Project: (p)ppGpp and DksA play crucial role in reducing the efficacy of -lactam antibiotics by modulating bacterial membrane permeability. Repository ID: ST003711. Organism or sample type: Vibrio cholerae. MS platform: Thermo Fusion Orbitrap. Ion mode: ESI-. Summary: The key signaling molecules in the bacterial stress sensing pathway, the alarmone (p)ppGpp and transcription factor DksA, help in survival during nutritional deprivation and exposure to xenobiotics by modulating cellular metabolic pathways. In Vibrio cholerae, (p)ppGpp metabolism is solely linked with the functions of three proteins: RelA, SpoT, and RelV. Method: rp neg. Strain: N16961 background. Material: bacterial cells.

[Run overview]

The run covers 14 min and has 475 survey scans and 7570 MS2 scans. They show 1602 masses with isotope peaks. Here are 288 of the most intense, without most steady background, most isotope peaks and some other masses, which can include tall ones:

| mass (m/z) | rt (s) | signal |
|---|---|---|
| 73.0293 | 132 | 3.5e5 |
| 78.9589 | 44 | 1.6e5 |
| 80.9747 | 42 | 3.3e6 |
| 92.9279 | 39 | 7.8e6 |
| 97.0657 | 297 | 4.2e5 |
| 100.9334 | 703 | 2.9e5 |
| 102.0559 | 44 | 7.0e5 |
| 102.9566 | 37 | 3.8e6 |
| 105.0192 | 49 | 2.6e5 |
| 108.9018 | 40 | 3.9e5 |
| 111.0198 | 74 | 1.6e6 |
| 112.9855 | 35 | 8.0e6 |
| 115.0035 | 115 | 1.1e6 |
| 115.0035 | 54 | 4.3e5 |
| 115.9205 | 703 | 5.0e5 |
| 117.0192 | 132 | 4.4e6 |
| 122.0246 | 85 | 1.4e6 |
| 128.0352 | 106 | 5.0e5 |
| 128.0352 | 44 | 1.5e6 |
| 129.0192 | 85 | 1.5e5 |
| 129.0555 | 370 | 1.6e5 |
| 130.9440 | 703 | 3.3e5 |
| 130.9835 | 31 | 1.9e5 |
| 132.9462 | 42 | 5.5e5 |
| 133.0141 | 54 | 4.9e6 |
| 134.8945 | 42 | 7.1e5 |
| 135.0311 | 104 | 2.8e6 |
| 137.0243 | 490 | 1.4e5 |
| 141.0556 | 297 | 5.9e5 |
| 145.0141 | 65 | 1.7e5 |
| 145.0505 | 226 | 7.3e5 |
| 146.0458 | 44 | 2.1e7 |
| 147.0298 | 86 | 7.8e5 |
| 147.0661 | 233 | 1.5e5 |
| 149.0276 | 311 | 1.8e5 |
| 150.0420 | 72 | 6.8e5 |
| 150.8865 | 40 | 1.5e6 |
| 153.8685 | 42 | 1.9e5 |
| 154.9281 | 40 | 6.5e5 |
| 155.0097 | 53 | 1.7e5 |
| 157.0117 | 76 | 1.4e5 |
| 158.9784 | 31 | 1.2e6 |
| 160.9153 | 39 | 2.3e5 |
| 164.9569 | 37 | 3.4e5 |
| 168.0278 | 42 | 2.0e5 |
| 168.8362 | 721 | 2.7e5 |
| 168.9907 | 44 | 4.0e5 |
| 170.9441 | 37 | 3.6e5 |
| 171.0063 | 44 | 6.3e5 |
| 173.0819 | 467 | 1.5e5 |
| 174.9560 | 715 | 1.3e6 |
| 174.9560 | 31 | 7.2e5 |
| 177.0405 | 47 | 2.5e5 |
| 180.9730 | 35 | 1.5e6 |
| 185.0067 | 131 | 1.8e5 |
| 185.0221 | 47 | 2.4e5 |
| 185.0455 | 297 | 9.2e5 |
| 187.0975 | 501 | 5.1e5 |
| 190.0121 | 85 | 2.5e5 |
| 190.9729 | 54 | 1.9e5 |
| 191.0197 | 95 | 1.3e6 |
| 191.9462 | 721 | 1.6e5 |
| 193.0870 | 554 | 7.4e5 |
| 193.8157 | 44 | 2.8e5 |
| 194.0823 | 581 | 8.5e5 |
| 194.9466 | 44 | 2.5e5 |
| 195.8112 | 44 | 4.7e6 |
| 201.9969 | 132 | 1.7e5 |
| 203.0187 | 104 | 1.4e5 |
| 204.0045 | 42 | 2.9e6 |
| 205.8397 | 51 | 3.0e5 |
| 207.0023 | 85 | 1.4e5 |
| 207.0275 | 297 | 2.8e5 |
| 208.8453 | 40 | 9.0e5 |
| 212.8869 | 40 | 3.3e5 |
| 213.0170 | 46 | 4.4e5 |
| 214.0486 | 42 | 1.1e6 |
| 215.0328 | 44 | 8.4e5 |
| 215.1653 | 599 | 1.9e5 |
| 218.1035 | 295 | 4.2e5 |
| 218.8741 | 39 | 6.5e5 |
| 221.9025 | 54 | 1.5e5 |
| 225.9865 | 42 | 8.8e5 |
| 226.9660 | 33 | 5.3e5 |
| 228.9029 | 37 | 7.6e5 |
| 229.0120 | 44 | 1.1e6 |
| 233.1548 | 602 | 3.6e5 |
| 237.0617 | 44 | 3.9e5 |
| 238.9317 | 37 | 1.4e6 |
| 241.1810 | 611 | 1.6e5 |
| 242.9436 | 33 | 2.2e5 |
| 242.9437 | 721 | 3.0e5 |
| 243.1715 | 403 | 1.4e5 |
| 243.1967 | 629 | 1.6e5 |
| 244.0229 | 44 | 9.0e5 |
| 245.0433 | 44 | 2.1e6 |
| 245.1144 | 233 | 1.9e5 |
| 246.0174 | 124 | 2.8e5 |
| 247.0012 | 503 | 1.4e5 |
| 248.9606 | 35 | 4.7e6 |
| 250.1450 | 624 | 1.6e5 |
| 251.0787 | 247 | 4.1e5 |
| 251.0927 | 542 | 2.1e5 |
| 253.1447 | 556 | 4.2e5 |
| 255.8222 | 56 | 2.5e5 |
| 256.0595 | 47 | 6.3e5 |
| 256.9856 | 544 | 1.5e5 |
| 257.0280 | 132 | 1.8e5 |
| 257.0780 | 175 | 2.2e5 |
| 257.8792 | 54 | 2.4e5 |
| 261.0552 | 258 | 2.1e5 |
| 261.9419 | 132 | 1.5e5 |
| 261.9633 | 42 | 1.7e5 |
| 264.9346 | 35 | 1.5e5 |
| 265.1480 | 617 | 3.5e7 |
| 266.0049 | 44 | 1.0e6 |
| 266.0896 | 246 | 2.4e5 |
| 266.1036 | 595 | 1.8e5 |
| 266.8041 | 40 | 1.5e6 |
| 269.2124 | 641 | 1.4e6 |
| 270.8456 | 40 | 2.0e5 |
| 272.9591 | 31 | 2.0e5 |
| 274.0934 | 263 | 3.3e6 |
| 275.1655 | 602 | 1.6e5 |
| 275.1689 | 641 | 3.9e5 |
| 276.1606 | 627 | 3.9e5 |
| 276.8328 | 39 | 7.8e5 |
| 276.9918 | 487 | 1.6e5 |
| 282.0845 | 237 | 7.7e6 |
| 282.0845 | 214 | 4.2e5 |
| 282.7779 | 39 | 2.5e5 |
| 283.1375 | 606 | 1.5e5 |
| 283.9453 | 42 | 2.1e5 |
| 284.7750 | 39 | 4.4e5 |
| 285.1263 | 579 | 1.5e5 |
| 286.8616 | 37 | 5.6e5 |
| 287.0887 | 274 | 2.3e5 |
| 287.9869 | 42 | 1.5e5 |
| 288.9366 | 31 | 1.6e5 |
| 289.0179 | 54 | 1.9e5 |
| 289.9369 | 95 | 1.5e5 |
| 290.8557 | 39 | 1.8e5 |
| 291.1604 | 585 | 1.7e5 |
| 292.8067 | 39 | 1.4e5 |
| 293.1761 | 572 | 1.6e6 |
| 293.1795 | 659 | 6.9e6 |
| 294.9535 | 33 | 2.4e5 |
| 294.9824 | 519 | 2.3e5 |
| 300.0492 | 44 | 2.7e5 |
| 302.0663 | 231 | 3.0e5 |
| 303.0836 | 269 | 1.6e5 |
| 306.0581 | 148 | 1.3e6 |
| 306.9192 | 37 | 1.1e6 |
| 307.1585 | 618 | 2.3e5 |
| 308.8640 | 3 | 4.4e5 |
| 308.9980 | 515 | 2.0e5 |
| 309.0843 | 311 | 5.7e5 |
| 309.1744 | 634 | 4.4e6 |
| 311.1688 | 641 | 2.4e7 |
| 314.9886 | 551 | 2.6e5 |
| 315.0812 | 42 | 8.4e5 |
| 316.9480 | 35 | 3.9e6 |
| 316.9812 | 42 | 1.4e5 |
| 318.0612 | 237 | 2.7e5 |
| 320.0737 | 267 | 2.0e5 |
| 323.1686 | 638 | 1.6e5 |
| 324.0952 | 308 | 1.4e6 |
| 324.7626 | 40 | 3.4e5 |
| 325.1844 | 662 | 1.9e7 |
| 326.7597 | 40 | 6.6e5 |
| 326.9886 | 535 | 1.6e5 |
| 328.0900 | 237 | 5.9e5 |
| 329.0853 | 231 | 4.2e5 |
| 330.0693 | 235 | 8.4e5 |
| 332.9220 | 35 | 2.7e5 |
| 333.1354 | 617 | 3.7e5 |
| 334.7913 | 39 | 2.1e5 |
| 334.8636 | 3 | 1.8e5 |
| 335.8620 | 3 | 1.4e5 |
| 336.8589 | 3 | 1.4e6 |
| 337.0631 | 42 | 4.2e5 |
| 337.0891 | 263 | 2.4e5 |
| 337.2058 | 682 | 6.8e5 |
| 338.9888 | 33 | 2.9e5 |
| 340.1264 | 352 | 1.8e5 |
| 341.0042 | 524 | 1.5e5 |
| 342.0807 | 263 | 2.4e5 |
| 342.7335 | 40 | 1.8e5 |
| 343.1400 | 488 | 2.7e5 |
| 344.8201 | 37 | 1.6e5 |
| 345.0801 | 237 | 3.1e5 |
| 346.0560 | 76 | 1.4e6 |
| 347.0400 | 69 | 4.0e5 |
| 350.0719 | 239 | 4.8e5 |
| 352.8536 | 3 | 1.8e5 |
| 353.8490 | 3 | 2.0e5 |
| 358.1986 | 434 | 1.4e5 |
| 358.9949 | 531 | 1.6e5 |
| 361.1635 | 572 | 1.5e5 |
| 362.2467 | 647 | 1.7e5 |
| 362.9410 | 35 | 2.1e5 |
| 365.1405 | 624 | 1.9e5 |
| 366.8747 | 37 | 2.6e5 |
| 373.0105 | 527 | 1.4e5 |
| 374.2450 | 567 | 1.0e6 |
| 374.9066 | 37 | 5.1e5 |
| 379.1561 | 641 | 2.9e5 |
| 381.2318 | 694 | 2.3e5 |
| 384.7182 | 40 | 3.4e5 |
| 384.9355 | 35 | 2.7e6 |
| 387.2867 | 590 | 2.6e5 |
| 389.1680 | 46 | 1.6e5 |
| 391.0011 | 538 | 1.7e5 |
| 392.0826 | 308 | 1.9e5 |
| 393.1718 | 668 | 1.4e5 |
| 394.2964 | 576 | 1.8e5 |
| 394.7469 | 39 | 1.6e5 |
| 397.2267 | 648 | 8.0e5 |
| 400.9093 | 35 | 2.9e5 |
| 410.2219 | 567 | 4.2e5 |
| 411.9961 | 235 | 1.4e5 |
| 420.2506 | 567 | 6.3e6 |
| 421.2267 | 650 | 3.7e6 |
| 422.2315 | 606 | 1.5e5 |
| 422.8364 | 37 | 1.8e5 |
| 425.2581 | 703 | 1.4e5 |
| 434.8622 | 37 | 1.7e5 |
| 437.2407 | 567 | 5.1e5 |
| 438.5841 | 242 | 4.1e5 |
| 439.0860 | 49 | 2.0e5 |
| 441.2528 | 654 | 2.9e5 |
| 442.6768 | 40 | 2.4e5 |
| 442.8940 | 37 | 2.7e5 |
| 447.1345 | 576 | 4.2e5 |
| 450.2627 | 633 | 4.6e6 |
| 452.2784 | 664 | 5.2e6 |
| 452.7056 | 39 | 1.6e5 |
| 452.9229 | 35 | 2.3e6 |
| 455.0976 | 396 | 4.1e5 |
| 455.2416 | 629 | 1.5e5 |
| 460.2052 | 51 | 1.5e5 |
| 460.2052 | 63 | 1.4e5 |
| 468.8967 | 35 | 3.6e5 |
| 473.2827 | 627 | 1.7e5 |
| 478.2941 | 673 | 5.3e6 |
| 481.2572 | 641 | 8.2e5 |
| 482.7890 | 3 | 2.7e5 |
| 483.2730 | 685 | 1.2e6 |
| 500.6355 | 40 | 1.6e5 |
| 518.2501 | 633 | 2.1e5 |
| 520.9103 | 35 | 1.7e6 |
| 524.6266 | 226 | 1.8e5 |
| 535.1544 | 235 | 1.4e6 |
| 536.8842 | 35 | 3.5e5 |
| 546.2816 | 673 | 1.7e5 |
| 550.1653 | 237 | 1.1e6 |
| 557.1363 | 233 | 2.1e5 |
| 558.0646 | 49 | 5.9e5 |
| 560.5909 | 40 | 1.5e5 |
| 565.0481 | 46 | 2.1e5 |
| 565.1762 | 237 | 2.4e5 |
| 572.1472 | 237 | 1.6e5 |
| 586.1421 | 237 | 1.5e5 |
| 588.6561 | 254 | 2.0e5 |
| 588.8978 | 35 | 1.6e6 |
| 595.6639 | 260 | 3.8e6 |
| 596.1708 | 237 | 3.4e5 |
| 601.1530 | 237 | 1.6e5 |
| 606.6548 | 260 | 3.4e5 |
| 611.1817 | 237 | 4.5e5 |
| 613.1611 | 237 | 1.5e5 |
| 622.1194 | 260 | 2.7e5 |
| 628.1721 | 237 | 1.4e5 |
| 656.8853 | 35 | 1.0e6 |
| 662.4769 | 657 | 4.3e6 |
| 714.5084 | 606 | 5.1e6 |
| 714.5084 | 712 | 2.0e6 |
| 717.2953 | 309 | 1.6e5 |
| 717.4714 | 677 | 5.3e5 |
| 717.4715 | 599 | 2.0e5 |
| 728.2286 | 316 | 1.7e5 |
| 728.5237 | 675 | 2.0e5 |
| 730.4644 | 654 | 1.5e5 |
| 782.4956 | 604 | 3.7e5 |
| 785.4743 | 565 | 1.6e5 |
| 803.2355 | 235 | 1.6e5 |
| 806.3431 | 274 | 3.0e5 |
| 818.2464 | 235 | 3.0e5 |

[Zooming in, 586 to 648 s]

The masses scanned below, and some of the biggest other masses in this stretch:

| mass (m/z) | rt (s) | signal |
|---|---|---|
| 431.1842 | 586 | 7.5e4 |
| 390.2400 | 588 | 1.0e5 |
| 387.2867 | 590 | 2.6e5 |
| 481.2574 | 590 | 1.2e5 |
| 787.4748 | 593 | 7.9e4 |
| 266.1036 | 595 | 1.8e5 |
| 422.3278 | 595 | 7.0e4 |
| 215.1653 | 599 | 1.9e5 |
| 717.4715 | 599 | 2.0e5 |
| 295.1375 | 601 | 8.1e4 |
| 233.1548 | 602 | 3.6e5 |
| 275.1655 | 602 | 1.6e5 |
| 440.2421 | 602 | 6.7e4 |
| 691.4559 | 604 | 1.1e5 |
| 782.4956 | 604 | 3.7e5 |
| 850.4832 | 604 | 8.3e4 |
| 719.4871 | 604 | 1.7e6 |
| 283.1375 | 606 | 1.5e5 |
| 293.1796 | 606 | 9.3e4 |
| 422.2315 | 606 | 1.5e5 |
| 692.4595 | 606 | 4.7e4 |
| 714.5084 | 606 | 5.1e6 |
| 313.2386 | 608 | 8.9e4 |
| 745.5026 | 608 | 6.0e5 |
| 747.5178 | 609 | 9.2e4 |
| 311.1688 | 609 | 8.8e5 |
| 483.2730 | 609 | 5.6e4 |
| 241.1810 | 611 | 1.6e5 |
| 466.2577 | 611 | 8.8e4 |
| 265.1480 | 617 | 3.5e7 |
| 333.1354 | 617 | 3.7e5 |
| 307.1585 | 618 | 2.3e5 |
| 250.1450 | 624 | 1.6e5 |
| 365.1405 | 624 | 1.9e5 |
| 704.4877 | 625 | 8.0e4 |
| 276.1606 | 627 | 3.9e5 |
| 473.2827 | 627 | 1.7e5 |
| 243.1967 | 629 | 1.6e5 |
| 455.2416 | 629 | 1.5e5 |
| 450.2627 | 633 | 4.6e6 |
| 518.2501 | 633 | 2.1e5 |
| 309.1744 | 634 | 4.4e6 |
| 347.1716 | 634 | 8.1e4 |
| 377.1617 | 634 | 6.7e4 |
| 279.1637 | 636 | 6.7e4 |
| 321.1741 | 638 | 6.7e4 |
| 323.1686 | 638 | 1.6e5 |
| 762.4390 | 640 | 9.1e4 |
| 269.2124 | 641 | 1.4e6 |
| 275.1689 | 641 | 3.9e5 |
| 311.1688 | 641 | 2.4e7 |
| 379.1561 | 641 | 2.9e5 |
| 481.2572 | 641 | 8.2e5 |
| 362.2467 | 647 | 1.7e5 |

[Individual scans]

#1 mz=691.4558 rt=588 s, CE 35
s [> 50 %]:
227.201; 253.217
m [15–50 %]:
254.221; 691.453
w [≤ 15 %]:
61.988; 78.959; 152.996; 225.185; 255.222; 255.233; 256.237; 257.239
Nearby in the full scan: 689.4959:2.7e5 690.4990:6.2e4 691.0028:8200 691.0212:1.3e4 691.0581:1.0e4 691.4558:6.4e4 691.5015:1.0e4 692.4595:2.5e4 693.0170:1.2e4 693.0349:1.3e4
Level 3: PG 14:0_16:1 | C36H69O10P | [M-H]-. Chain lengths come from the fragments; sn-positions and double-bond positions are open.
Annotated peaks:
- 78.959 = O3P-
- 152.996 = C3H6O5P-
- 225.185 = C14H25O2-
- 227.201 = C14H27O2-
- 253.217 = C16H29O2-
- 255.233 = C16H31O2-
- 691.453 = C36H68O10P- (precursor)

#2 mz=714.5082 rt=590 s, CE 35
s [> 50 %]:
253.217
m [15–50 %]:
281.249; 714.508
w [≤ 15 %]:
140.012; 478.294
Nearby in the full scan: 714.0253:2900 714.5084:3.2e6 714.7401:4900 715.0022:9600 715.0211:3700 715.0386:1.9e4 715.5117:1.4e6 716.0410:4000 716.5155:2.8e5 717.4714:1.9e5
phosphatidylethanolamine; PE 16:1_18:1; C39H74NO8P; [M-H]-. Double-bond positions are not determined.
Annotated peaks:
- 253.217 = C16H29O2-
- 281.249 = C18H33O2-
- 714.508 = C39H73NO8P- (precursor)

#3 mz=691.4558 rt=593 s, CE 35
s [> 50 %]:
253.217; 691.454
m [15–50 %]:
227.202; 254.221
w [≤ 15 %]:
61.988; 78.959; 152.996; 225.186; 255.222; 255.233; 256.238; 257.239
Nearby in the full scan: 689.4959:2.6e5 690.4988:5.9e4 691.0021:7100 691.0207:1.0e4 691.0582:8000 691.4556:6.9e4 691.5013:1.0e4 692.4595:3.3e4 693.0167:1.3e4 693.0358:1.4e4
PG 14:0_16:1, C36H69O10P, [M-H]-; phosphatidylglycerol (or its isomer BMP) by its class-specific fragments. Double-bond positions are not determined.
Annotated peaks:
- 78.959 = O3P-
- 152.996 = C3H6O5P-
- 225.186 = C14H25O2-
- 227.202 = C14H27O2-
- 253.217 = C16H29O2-
- 255.233 = C16H31O2-
- 691.454 = C36H68O10P- (precursor)

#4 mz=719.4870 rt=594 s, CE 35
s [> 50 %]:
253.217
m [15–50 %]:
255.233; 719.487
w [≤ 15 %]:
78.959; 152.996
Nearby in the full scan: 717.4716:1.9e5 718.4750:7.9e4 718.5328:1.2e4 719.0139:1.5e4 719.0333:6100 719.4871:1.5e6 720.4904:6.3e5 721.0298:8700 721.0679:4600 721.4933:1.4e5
[M-H]- of PG 16:0_16:1, C38H73O10P (rule-based lipid annotation).
Annotated peaks:
- 152.996 = C3H6O5P-
- 253.217 = C16H29O2-
- 255.233 = C16H31O2-
- 719.487 = C38H72O10P- (precursor)

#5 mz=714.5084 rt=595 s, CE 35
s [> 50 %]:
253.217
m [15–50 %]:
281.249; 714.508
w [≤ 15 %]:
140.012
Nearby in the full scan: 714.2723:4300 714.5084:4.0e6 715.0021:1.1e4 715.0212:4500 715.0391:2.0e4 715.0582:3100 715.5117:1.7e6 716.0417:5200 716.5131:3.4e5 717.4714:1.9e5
[M-H]- of PE 16:1_18:1, C39H74NO8P (rule-based lipid annotation). Double-bond positions are not determined.
Annotated peaks:
- 253.217 = C16H29O2-
- 281.249 = C18H33O2-
- 714.508 = C39H73NO8P- (precursor)

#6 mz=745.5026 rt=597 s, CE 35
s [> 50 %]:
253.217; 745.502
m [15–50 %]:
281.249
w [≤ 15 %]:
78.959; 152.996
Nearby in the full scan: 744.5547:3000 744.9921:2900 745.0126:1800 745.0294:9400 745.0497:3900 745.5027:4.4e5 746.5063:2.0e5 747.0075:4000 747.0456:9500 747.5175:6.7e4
Level 3: PG 16:1_18:1 | C40H75O10P | [M-H]-. Chain lengths come from the fragments; sn-positions and double-bond positions are open.
Annotated peaks:
- 152.996 = C3H6O5P-
- 253.217 = C16H29O2-
- 281.249 = C18H33O2-
- 745.502 = C40H74O10P- (precursor)

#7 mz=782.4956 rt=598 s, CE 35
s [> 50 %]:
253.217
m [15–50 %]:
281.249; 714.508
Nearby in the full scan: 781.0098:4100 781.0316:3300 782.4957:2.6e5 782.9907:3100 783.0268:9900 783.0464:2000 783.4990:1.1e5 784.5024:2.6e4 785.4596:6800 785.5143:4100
Appears at about the same time as scan 2, and the two masses fit one molecule, C39H74NO8P, as [M-H]- there and [M-H+HCOONa]- here. [M-H+HCOONa]- of PE 34:2, C39H74NO8P. This ion alone may not settle the call. (p = 0.90).
Annotated peaks:
- 253.217 = C16H29O2-
- 281.249 = C18H33O2-
- 714.508 = C39H73NO8P- (CHNaO2 lost)

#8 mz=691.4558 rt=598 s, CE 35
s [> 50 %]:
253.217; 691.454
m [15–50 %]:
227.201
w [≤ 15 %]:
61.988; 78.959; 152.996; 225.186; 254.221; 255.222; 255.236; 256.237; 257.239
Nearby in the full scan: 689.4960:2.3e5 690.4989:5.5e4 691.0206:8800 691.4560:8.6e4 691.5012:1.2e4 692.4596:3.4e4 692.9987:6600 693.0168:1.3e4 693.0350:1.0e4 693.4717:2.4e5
Fragments are those of a phosphatidylglycerol (or its isomer BMP). Mass fits PG 14:0_16:1, C36H69O10P, as [M-H]-.
Annotated peaks:
- 78.959 = O3P-
- 152.996 = C3H6O5P-
- 225.186 = C14H25O2-
- 227.201 = C14H27O2-
- 253.217 = C16H29O2-
- 691.454 = C36H68O10P- (precursor)

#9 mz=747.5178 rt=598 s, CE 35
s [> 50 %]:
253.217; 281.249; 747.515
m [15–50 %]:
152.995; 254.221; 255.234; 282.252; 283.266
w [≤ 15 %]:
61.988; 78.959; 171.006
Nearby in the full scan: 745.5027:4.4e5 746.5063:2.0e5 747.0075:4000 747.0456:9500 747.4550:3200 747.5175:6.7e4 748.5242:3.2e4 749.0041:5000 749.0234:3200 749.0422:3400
phosphatidylglycerol (or its isomer BMP); PG 16:0_18:1; C40H77O10P; [M-H]-.
Annotated peaks:
- 78.959 = O3P-
- 152.995 = C3H6O5P-
- 171.006 = C3H8O6P-
- 253.217 = C16H29O2-
- 281.249 = C18H33O2-
- 747.515 = C40H76O10P- (precursor)

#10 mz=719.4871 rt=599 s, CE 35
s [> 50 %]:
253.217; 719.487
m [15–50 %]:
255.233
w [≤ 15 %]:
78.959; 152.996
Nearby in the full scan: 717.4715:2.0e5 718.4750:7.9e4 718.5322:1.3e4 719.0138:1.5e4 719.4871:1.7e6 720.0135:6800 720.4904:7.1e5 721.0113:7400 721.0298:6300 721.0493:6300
[M-H]- of PG 16:0_16:1, C38H73O10P (rule-based lipid annotation). Chain lengths come from the fragments; sn-positions and double-bond positions are open.
Annotated peaks:
- 152.996 = C3H6O5P-
- 253.217 = C16H29O2-
- 255.233 = C16H31O2-
- 719.487 = C38H72O10P- (precursor)

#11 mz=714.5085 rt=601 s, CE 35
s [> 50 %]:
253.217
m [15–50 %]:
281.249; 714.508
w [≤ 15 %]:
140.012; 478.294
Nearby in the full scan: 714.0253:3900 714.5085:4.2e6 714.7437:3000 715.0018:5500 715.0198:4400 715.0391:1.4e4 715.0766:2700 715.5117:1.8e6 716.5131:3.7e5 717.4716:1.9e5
The fragments point to phosphatidylethanolamine: PE 16:1_18:1, C39H74NO8P, [M-H]-. Chain lengths come from the fragments; sn-positions and double-bond positions are open.
Annotated peaks:
- 253.217 = C16H29O2-
- 281.249 = C18H33O2-
- 714.508 = C39H73NO8P- (precursor)

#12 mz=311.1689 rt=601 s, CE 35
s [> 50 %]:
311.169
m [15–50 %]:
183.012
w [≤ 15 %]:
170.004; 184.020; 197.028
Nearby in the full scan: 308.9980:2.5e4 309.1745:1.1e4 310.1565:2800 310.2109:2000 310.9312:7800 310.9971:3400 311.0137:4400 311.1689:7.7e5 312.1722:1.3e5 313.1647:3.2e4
Likely formula C17H28O3S ([M-H]-, ion C17H27O3S-). (p = 0.99). Likely class: Benzene and substituted derivatives.
Annotated peaks:
- 183.012 = C8H7O3S-
- 184.020 = C8H8O3S-•
- 311.169 = C17H27O3S- (precursor)
Possible structures for C17H28O3S [M-H]- (probability):
- 4-undecan-3-ylbenzenesulfonic acid, CCCCCCCCC(CC)c1ccc(S(=O)(=O)O)cc1: 0.13
- 4-undecan-6-ylbenzenesulfonic acid, CCCCCC(CCCCC)c1ccc(S(=O)(=O)O)cc1: 0.11
- C11-LAS, CCCCCCC(CCCC)c1ccc(S(=O)(=O)O)cc1: 0.07
- 4-undecan-2-ylbenzenesulfonic acid, CCCCCCCCCC(C)c1ccc(S(=O)(=O)O)cc1: 0.07
- none of these: 0.62

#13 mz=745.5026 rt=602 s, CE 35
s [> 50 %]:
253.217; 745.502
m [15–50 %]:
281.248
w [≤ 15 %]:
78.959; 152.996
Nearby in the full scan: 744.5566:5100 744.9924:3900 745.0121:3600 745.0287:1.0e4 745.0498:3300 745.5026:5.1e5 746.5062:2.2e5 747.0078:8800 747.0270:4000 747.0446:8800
phosphatidylglycerol (or its isomer BMP); PG 16:1_18:1; C40H75O10P; [M-H]-. Double-bond positions are not determined.
Annotated peaks:
- 152.996 = C3H6O5P-
- 253.217 = C16H29O2-
- 281.248 = C18H33O2-
- 745.502 = C40H74O10P- (precursor)

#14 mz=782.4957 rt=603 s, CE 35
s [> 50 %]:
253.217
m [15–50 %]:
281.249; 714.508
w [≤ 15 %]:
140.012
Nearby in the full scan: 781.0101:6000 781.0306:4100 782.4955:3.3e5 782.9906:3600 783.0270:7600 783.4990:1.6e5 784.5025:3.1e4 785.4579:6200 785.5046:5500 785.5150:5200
This mass peaks at the same time as that of scan 2, and together they fit one molecule, C39H74NO8P, as [M-H]- there and [M-H+HCOONa]- here. [M-H+HCOONa]- of PE 34:2, C39H74NO8P. This ion alone may not settle the call. (p = 0.90).
Annotated peaks:
- 253.217 = C16H29O2-
- 281.249 = C18H33O2-
- 714.508 = C39H73NO8P- (CHNaO2 lost)

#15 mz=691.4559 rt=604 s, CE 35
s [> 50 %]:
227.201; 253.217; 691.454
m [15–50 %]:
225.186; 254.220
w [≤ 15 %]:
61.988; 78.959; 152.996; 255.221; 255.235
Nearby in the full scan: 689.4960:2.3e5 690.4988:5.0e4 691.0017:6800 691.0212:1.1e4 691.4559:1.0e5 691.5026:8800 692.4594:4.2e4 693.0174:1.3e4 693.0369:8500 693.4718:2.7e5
phosphatidylglycerol (or its isomer BMP); PG 14:0_16:1; C36H69O10P; [M-H]-. Double-bond positions are not determined.
Annotated peaks:
- 78.959 = O3P-
- 152.996 = C3H6O5P-
- 225.186 = C14H25O2-
- 227.201 = C14H27O2-
- 253.217 = C16H29O2-
- 691.454 = C36H68O10P- (precursor)

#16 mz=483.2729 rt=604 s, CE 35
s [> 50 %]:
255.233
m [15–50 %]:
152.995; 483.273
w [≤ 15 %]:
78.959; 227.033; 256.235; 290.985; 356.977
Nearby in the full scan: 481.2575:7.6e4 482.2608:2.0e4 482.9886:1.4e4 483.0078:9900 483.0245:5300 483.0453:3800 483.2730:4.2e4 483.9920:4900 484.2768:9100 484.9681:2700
Best ion formula, uncertain: C22H44O9P-. The call may need more than this one scan. (p = 0.72) The spectrum may be mixed.
Annotated peaks:
- 78.959 = O3P-
- 152.995 = C3H6O5P-
- 255.233 = C16H31O2-
- 483.273 = C22H44O9P- (precursor)

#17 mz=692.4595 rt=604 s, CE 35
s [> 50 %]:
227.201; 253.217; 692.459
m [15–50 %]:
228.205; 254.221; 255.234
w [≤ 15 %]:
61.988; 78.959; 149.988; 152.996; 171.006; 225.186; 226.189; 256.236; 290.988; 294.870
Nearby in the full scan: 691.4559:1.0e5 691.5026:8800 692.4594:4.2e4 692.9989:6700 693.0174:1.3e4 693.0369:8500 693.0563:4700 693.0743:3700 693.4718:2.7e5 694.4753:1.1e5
Best ion formula, uncertain: C36H68O10P-.

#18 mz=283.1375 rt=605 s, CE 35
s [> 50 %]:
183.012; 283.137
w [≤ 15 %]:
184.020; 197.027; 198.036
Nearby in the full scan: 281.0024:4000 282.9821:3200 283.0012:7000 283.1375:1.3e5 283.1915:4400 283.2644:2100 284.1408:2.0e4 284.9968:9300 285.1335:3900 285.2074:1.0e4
Likely formula C15H24O3S ([M-H]-, ion C15H23O3S-). (p = 0.99). Likely class: Benzene and substituted derivatives.
Annotated peaks:
- 183.012 = C8H7O3S-
- 184.020 = C8H8O3S-•
- 197.027 = C9H9O3S- (C6H14 lost)
- 283.137 = C15H23O3S- (precursor)
Possible structures for C15H24O3S [M-H]- (probability):
- 4-nonan-2-ylbenzenesulfonic acid, CCCCCCCC(C)c1ccc(S(=O)(=O)O)cc1: 0.10
- 4-(4,6-dimethylheptan-2-yl)benzenesulfonic acid, CC(C)CC(C)CC(C)c1ccc(S(=O)(=O)O)cc1: 0.04
- none of these: 0.86

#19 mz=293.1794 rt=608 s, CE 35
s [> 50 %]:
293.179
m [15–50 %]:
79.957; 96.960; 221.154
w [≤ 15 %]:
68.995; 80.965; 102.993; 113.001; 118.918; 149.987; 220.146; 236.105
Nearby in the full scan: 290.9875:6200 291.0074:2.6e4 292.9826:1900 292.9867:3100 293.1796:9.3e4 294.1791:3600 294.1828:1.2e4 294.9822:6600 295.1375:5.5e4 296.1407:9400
Likely formula C14H30O4S ([M-H]-, ion C14H29O4S-). (p = 0.98).
Annotated peaks:
- 80.965 = HO3S-
- 96.960 = HO4S-
- 221.154 = C14H21O2-
- 293.179 = C14H29O4S- (precursor)

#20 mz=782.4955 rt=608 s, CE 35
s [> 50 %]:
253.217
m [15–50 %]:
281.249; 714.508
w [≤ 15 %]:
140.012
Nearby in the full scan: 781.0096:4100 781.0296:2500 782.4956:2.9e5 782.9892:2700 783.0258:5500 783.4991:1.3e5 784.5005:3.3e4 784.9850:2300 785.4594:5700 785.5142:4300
This mass peaks at the same time as that of scan 2, and together they fit one molecule, C39H74NO8P, as [M-H]- there and [M-H+HCOONa]- here. [M-H+HCOONa]- of PE 34:2, C39H74NO8P. This ion alone may not settle the call. (p = 0.91).
Annotated peaks:
- 253.217 = C16H29O2-
- 281.249 = C18H33O2-
- 714.508 = C39H73NO8P- (CHNaO2 lost)

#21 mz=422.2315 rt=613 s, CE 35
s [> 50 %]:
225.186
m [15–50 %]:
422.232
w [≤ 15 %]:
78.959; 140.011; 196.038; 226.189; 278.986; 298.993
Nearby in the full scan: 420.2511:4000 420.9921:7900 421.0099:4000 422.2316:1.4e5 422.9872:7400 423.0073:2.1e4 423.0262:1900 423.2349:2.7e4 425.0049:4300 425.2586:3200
lysophosphatidylethanolamine; LPE 14:1; C19H38NO7P; [M-H]-.
Annotated peaks:
- 78.959 = O3P-
- 140.011 = C2H7NO4P-
- 196.038 = C5H11NO5P-
- 225.186 = C14H25O2-
- 422.232 = C19H37NO7P- (precursor)

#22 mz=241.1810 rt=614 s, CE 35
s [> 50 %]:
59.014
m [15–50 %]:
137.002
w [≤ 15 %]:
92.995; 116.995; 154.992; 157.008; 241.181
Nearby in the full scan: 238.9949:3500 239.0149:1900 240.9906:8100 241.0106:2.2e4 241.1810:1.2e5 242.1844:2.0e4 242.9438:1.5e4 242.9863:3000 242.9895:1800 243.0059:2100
Likely formula C14H26O3 ([M-H]-, ion C14H25O3-). (p = 0.97).
Annotated peaks:
- 59.014 = C2H3O2-
- 241.181 = C14H25O3- (precursor)

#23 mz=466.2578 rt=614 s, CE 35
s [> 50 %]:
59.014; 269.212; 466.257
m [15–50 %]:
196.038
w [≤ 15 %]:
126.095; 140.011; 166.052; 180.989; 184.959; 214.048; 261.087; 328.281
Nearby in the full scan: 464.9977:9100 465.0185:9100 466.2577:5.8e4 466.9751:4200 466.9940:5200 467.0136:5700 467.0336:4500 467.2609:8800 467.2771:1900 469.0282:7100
Ion formula C21H41NO8P-; adduct and structure open. (p = 0.98). Likely class: Glycerophospholipids.
Annotated peaks:
- 59.014 = C2H3O2-
- 140.011 = C2H7NO4P-
- 196.038 = C5H11NO5P-
- 214.048 = C5H13NO6P-
- 269.212 = C16H29O3-
- 466.257 = C21H41NO8P- (precursor)

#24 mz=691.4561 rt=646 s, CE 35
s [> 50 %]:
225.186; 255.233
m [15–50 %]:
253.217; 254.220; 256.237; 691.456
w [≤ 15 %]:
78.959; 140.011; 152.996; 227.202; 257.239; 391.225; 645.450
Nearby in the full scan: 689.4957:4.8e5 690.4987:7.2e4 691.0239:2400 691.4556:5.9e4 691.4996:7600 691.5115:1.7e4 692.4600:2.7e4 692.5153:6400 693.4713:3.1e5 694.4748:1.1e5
Lipid: PG 14:1_16:0 (C36H69O10P, [M-H]-). Chain lengths come from the fragments; sn-positions and double-bond positions are open.
Annotated peaks:
- 78.959 = O3P-
- 152.996 = C3H6O5P-
- 225.186 = C14H25O2-
- 253.217 = C16H29O2-
- 255.233 = C16H31O2-
- 645.450 = C35H66O8P- (CH2O2 lost)
- 691.456 = C36H68O10P- (precursor)

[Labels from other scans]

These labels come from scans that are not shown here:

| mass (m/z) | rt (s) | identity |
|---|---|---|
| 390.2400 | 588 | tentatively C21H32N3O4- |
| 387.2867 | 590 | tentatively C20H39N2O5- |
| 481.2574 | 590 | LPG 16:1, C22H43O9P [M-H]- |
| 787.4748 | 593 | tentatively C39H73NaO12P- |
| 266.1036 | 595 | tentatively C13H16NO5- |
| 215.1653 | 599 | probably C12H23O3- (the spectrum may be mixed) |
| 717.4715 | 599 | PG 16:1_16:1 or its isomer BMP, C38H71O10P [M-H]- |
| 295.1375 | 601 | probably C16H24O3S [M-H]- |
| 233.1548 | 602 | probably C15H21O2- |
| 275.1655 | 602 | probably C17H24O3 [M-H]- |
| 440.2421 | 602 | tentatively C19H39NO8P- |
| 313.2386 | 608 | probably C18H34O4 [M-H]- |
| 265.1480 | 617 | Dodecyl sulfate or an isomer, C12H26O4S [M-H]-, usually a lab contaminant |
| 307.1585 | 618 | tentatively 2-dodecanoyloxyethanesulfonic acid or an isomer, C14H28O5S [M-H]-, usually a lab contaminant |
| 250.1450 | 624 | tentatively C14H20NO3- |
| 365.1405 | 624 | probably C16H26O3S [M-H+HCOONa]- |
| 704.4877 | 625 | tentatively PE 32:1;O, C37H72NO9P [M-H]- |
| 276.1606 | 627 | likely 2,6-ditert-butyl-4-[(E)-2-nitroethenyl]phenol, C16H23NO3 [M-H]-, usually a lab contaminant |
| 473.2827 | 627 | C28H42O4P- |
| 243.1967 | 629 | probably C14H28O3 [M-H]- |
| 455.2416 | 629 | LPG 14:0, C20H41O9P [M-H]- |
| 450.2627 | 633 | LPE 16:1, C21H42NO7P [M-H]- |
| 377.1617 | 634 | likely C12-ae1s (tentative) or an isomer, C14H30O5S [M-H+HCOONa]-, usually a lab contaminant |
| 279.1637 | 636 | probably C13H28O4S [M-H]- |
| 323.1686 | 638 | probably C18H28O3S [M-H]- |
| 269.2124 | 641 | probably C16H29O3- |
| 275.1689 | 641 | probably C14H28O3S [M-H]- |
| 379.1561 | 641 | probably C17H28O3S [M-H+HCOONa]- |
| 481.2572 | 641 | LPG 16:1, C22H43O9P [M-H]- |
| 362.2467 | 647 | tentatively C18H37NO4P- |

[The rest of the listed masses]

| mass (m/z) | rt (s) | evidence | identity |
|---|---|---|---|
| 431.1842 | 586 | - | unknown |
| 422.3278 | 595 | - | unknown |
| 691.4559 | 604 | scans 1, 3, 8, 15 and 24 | PG 14:0_16:1 or its isomer BMP, C36H69O10P [M-H]- |
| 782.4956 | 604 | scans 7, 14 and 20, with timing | probably [M-H+HCOONa]- of the molecule that gives 714.5084 (PE 16:1_18:1) |
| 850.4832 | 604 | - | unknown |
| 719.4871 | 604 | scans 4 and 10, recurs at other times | PG 16:0_16:1 or its isomer BMP, C38H73O10P [M-H]- (perhaps background, or a peak's tail) |
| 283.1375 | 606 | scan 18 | probably C15H24O3S [M-H]- |
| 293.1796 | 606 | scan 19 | probably C14H30O4S [M-H]- |
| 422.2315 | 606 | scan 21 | LPE 14:1, C19H38NO7P [M-H]- |
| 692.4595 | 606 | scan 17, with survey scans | probably an isotope peak of 691.4559 |
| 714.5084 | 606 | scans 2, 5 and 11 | PE 16:1_18:1, C39H74NO8P [M-H]- |
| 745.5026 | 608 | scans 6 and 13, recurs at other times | PG 16:1_18:1 or its isomer BMP, C40H75O10P [M-H]- (perhaps background, or a peak's tail) |
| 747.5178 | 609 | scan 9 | PG 16:0_18:1 or its isomer BMP, C40H77O10P [M-H]- |
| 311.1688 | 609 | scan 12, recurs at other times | probably C17H28O3S [M-H]- (perhaps background, or a peak's tail) |
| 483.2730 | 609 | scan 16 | tentatively C22H44O9P- (the spectrum may be mixed) |
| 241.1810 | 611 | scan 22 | probably C14H26O3 [M-H]- |
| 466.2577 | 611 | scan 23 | C21H41NO8P- |
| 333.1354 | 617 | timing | probably [M-H+HCOONa]- of the molecule that gives 265.1480 (Dodecyl sulfate or an isomer), usually a lab contaminant |
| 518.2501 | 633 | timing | probably [M-H+HCOONa]- of the molecule that gives 450.2627 (LPE 16:1) |
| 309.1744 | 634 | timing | probably [M-H]- of the molecule that gives 377.1617 (likely C12-ae1s (tentative) or an isomer), usually a lab contaminant |
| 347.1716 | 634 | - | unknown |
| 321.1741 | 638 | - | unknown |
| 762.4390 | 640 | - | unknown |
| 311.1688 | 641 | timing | probably [M-H]- of the molecule that gives 379.1561 (C17H28O3S) |

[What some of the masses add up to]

- At 606 s, 2 masses probably come from one molecule, PE 16:1_18:1 (C39H74NO8P): 714.5084 [M-H]- and 782.4956 [M-H+HCOONa]-.
- At 617 s, 2 masses probably come from one molecule, Dodecyl sulfate or an isomer (C12H26O4S), usually a lab contaminant: 265.1480 [M-H]- and 333.1354 [M-H+HCOONa]-.
- At 633 s, 2 masses probably come from one molecule, LPE 16:1 (C21H42NO7P): 450.2627 [M-H]- and 518.2501 [M-H+HCOONa]-.
- At 634 s, 2 masses probably come from one molecule, likely C12-ae1s (tentative) or an isomer (C14H30O5S), usually a lab contaminant: 377.1617 [M-H+HCOONa]- and 309.1744 [M-H]-.
- At 641 s, 2 masses probably come from one molecule, C17H28O3S: 379.1561 [M-H+HCOONa]- and 311.1688 [M-H]-.